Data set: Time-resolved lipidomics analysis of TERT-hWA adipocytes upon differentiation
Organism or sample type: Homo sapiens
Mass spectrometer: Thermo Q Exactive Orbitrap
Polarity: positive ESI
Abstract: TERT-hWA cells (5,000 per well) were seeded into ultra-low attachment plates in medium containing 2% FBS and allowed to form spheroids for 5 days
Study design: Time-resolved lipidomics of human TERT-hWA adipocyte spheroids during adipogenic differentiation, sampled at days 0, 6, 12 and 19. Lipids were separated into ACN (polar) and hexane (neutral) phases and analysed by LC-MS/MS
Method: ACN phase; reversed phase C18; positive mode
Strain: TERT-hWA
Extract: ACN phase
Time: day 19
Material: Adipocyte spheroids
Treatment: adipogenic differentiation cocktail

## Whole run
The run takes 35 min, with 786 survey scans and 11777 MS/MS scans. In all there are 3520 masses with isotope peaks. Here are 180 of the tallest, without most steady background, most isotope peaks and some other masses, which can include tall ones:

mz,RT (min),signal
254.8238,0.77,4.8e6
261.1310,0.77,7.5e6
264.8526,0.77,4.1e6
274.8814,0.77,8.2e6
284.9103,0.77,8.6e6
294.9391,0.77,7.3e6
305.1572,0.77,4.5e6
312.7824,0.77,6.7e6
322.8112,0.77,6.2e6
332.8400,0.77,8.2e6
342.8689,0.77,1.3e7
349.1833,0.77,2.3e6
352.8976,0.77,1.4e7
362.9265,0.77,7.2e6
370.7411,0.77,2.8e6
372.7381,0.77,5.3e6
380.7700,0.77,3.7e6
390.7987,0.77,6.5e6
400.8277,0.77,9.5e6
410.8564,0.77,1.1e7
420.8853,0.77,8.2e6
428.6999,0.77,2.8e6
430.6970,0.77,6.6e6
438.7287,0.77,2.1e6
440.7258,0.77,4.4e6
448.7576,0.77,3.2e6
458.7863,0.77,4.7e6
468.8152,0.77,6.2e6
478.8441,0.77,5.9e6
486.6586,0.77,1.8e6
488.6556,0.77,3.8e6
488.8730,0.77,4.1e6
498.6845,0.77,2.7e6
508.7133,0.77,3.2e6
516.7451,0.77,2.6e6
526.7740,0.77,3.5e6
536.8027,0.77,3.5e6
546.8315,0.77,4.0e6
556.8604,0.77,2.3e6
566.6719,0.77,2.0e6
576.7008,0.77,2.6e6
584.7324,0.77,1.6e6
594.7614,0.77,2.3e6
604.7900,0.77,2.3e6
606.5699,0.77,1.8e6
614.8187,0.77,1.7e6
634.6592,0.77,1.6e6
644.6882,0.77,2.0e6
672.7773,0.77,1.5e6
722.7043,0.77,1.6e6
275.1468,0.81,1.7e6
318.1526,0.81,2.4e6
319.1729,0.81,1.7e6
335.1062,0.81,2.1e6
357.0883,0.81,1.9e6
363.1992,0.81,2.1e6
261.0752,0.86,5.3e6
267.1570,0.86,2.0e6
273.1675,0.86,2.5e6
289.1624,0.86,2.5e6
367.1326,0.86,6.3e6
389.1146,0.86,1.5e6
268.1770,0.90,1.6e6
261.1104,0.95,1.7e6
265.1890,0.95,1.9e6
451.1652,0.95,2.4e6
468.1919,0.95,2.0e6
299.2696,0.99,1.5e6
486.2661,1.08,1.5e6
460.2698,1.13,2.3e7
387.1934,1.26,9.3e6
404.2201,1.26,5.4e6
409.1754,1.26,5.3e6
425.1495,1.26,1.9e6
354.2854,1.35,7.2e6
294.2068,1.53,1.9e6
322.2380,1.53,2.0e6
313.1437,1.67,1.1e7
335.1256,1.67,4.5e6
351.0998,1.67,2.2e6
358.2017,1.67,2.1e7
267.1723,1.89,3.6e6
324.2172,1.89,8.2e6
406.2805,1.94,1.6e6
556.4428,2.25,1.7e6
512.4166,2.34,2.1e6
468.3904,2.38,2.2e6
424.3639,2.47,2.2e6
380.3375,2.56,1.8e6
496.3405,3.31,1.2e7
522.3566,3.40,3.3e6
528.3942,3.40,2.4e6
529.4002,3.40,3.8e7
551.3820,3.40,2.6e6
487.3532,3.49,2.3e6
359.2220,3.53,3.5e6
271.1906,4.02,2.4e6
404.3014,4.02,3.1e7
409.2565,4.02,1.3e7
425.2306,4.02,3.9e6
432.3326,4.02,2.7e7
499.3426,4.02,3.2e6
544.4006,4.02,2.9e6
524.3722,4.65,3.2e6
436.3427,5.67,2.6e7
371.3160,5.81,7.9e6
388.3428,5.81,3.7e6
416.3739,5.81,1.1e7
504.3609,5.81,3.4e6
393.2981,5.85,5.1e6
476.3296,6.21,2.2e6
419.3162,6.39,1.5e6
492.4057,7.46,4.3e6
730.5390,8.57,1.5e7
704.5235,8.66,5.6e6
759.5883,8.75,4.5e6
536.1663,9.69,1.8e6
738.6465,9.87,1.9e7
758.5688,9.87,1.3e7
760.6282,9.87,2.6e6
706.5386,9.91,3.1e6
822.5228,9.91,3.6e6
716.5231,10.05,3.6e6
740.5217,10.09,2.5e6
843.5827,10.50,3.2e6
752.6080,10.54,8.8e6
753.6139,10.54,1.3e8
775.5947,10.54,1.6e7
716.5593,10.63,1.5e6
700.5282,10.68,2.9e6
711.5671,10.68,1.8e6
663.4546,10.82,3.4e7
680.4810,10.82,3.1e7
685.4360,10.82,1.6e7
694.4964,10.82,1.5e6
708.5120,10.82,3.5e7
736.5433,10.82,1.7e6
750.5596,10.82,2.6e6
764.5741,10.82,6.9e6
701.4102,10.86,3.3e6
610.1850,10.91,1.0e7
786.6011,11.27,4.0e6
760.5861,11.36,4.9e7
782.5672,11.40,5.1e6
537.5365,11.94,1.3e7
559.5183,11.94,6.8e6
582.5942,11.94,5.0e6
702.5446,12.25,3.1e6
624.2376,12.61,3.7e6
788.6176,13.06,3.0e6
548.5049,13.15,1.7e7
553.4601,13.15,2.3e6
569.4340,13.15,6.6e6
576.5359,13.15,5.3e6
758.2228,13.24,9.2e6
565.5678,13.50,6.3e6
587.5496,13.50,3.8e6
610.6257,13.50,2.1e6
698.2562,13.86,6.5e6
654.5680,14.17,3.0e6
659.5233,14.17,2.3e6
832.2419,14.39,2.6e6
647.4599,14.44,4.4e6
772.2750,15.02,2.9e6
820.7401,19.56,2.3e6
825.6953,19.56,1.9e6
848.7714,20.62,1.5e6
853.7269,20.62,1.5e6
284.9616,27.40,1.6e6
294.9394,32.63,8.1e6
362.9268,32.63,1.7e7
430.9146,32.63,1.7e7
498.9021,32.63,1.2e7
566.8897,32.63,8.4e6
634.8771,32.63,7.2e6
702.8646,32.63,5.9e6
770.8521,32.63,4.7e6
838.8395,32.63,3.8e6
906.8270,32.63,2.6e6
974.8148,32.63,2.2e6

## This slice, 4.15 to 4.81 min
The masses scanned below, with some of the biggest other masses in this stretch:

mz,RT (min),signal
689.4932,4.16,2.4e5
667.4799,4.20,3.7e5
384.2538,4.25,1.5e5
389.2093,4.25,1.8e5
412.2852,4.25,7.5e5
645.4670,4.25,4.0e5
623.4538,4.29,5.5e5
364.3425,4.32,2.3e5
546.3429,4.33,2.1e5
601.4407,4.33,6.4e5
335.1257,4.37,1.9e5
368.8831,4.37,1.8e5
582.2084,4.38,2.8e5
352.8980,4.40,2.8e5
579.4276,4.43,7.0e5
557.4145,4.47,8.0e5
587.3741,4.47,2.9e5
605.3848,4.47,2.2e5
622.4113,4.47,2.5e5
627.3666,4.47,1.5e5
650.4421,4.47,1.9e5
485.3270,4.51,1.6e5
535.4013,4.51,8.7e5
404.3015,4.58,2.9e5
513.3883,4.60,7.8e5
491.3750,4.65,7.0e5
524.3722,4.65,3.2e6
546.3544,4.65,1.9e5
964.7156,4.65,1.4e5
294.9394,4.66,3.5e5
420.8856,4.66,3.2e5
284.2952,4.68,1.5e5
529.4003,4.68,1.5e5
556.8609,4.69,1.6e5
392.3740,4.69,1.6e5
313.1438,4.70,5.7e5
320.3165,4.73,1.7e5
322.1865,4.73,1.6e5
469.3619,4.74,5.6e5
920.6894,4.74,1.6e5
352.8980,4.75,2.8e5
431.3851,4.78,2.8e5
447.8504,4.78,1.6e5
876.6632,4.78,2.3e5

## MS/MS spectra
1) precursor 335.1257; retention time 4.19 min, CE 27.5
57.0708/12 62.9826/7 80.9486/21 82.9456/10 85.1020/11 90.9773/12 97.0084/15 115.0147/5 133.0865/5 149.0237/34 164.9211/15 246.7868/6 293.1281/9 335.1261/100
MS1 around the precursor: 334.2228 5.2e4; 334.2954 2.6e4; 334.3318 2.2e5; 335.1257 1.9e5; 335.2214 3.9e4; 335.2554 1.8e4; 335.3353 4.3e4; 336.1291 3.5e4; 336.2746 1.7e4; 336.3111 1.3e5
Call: Ion formula C19H20NaO4+; adduct and structure open. Another ion of the same compound would help confirm this.

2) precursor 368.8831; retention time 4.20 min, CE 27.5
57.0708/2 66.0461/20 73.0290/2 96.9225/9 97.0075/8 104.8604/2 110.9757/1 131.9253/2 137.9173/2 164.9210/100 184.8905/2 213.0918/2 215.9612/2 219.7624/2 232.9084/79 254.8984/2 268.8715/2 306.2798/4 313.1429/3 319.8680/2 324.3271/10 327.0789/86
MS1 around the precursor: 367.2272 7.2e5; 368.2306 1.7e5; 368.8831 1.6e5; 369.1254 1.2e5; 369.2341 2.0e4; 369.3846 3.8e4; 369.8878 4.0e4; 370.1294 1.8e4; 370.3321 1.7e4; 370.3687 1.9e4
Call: Reads as inorganic or metal-containing ion. The spectrum may be mixed.

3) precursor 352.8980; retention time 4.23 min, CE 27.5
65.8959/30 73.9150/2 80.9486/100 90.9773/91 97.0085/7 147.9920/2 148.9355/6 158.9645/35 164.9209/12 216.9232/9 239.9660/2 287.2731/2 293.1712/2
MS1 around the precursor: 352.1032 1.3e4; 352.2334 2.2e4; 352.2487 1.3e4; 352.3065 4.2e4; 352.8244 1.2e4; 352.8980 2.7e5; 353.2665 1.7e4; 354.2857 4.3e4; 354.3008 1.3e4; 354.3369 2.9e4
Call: Reads as inorganic or metal-containing ion.

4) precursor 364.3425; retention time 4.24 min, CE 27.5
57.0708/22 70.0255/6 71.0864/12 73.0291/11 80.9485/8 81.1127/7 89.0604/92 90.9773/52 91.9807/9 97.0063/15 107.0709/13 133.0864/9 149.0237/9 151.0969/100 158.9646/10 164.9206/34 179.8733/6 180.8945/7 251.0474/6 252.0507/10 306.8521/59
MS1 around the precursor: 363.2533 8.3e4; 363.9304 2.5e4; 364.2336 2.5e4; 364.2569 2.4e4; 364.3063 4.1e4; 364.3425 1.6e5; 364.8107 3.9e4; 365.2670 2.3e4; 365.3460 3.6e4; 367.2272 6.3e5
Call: Tentatively 2-[2-(2-tetradecoxyethoxy)ethoxy]ethanol, CCCCCCCCCCCCCCOCCOCCOCCO or a related isomer (C20H42O4, [M+NH4]+). The spectrum may be mixed.
Fragment ions: 57.0708 = C4H9+; 71.0864 = C5H11+; 73.0291 = C3H5O2+; 107.0709 = C4H11O3+; 151.0969 = C6H15O4+

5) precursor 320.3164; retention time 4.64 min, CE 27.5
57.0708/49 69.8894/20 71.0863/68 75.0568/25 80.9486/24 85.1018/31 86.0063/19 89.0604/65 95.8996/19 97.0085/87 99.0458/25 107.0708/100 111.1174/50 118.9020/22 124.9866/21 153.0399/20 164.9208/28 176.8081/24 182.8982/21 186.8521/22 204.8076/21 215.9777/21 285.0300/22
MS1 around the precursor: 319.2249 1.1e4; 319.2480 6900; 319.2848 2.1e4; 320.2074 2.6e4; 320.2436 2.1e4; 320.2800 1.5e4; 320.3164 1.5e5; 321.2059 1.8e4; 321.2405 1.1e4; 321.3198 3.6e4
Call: Ion formula probably C18H42NO3+. Some main peaks are unassigned, so the spectrum may be mixed.

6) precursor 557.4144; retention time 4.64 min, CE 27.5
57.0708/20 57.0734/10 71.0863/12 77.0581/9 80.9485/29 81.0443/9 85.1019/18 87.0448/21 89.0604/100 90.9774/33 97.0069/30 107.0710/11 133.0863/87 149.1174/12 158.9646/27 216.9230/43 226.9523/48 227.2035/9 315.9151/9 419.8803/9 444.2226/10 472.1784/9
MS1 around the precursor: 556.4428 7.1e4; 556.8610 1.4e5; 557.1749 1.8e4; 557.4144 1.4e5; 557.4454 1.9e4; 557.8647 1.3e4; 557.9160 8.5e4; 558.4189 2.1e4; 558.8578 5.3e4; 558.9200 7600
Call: Reads as multiply charged ion. Another ion of the same compound would help confirm this.

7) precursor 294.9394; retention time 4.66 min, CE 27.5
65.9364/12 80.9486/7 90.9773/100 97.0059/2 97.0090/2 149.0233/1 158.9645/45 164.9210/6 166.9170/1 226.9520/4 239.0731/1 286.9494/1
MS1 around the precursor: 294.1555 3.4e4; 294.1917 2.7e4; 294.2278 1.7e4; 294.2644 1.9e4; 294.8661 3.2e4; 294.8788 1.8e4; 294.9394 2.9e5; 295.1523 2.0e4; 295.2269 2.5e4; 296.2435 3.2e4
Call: Reads as salt cluster ion.

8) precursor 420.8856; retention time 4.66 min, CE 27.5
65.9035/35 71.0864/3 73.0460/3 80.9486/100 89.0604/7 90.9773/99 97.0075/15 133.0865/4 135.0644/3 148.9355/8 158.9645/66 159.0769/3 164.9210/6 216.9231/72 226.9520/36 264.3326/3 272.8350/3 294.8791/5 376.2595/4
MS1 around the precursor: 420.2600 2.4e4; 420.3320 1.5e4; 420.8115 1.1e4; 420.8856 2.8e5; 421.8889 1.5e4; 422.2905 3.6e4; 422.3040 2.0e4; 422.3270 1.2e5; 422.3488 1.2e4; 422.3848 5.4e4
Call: Reads as inorganic or metal-containing ion.

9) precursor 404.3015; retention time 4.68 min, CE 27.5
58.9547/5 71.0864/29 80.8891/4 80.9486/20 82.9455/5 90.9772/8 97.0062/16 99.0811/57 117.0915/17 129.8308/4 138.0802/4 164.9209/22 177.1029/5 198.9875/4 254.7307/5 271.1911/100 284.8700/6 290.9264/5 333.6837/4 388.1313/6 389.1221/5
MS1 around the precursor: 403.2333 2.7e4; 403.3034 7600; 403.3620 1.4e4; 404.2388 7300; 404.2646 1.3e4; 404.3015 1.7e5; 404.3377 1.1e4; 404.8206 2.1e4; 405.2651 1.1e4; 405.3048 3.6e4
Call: [M+NH4]+ of C21H38O6; best candidate, uncertain: Tricaproin (C6:0), CCCCCC(=O)OCC(COC(=O)CCCCC)OC(=O)CCCCC. Likely class: Glycerolipids. Another ion of the same compound would help confirm this.
Fragment ions: 71.0864 = C5H11+; 99.0811 = C6H11O+; 117.0915 = C6H13O2+; 271.1911 = C15H27O4+

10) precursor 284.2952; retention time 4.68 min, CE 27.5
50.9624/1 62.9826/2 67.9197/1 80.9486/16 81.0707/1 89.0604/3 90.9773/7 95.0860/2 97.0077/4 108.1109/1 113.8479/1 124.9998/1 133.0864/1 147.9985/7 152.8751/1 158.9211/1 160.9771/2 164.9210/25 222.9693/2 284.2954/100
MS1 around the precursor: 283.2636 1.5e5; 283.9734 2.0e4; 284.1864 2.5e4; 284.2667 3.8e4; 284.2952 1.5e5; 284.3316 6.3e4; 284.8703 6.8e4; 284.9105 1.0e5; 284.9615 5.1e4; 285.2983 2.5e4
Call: Not annotated. The spectrum may be mixed.

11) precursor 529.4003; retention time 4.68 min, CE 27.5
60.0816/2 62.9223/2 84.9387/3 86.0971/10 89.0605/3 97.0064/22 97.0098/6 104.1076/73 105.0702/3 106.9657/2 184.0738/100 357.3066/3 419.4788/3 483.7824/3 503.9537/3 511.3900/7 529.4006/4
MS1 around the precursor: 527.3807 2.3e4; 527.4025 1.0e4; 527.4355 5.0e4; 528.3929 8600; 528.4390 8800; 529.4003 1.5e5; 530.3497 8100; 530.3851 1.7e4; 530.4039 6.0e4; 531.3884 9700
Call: Formula candidates: C32H53N2O4+ 0.89. If C32H53N2O4+: fragment formulas: 511.3900 C32H51N2O3+, 104.1076 C5H14NO+, 86.0971 C5H12N+.

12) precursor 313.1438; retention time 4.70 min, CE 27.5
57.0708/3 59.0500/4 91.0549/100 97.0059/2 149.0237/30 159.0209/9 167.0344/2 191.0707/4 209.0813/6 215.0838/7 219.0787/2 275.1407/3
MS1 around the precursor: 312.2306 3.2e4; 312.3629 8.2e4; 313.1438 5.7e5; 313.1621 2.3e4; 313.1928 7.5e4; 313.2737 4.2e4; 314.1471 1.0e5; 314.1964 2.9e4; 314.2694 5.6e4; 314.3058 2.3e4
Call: [M+H]+ of C19H20O4; probably Benzyl butyl phthalate, CCCCOC(=O)c1ccccc1C(=O)OCc1ccccc1 or a near isomer. Likely class: Benzene and substituted derivatives.
Fragment ions: 91.0549 = C7H7+; 149.0237 = C8H5O3+; 191.0707 = C11H11O3+; 209.0813 = C11H13O4+

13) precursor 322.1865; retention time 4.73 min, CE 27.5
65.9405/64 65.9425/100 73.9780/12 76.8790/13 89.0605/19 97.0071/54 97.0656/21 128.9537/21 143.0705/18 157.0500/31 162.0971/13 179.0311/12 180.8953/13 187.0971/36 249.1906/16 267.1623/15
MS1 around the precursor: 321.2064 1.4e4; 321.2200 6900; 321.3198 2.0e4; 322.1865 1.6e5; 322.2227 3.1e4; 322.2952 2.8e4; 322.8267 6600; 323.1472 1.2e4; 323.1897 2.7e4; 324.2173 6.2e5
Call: Low-mass fragments fit 143.0705 C7H11O3+.

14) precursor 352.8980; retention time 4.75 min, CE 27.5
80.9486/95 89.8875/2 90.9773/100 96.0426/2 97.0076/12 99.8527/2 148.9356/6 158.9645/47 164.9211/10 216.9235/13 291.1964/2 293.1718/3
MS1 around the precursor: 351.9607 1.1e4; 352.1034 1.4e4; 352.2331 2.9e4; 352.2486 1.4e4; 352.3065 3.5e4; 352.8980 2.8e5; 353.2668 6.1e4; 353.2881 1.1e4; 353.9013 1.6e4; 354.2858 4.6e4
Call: Reads as inorganic or metal-containing ion.

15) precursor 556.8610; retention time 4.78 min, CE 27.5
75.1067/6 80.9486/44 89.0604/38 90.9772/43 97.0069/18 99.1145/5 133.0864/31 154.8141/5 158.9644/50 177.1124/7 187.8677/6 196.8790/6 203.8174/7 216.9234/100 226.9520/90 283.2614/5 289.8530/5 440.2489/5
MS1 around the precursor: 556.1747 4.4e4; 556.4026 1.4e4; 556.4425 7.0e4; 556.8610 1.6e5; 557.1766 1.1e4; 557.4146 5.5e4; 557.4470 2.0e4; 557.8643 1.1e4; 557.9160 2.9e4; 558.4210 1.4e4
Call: Reads as inorganic or metal-containing ion.

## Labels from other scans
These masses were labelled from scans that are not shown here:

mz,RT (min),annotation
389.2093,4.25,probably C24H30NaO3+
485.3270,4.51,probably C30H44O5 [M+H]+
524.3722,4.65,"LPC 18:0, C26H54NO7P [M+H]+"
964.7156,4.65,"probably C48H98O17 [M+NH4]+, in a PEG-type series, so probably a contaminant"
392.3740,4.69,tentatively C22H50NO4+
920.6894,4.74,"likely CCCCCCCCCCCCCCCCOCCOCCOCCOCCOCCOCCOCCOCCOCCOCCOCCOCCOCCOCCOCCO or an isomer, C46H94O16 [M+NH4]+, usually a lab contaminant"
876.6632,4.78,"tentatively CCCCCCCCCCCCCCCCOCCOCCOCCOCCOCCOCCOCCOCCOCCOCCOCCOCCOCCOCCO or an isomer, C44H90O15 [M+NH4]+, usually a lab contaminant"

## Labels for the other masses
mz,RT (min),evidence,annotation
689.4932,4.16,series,"probably an ethoxylated polymer, in a series 44.026 Da apart in neutral mass"
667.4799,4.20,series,"probably an ethoxylated polymer, in a series 44.026 Da apart in neutral mass"
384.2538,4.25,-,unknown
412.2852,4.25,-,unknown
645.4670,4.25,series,"probably an ethoxylated polymer, in a series 44.026 Da apart in neutral mass"
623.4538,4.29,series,"probably an ethoxylated polymer, in a series 44.026 Da apart in neutral mass"
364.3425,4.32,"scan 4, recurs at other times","tentatively 2-[2-(2-tetradecoxyethoxy)ethoxy]ethanol or an isomer, C20H42O4 [M+NH4]+ (the spectrum may be mixed), usually a lab contaminant (perhaps background, or a peak's tail)"
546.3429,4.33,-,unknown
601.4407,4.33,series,"probably an ethoxylated polymer, in a series 44.026 Da apart in neutral mass"
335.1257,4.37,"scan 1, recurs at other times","probably C19H20NaO4+ (perhaps background, or a peak's tail)"
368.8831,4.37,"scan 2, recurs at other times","probably an inorganic or metal-containing ion (perhaps background, or a peak's tail)"
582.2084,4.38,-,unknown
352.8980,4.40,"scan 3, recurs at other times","probably an inorganic or metal-containing ion (perhaps background, or a peak's tail)"
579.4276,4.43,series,"probably an ethoxylated polymer, in a series 44.026 Da apart in neutral mass"
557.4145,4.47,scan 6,"probably a multiply charged ion, in a PEG-type series, so probably a contaminant"
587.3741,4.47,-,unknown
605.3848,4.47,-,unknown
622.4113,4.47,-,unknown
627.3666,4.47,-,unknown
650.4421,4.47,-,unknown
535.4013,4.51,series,"probably an ethoxylated polymer, in a series 44.026 Da apart in neutral mass"
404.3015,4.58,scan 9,"tentatively Tricaproin (C6:0), C21H38O6 [M+NH4]+, often an added standard"
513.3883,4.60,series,"probably an ethoxylated polymer, in a series 44.026 Da apart in neutral mass"
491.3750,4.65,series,"probably an ethoxylated polymer, in a series 44.026 Da apart in neutral mass"
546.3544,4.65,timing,probably [M+Na]+ of the molecule that gives 524.3722 (LPC 18:0)
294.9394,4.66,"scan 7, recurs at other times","probably a salt cluster ion (perhaps background, or a peak's tail)"
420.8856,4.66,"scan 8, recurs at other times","probably an inorganic or metal-containing ion (perhaps background, or a peak's tail)"
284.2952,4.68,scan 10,unknown
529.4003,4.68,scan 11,unknown
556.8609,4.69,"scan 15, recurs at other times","probably an inorganic or metal-containing ion (perhaps background, or a peak's tail)"
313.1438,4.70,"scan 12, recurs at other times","likely Benzyl butyl phthalate or an isomer, C19H20O4 [M+H]+, usually a lab contaminant (perhaps background, or a peak's tail)"
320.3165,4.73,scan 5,tentatively C18H42NO3+ (the spectrum may be mixed)
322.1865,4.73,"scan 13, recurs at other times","unknown (perhaps background, or a peak's tail)"
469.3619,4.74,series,"probably an ethoxylated polymer, in a series 44.026 Da apart in neutral mass"
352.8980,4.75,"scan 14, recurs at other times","probably an inorganic or metal-containing ion (perhaps background, or a peak's tail)"
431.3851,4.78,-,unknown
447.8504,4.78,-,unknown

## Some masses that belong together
- At 4.65 min, 2 masses probably come from one molecule, LPC 18:0 (C26H54NO7P): 524.3722 [M+H]+ and 546.3544 [M+Na]+.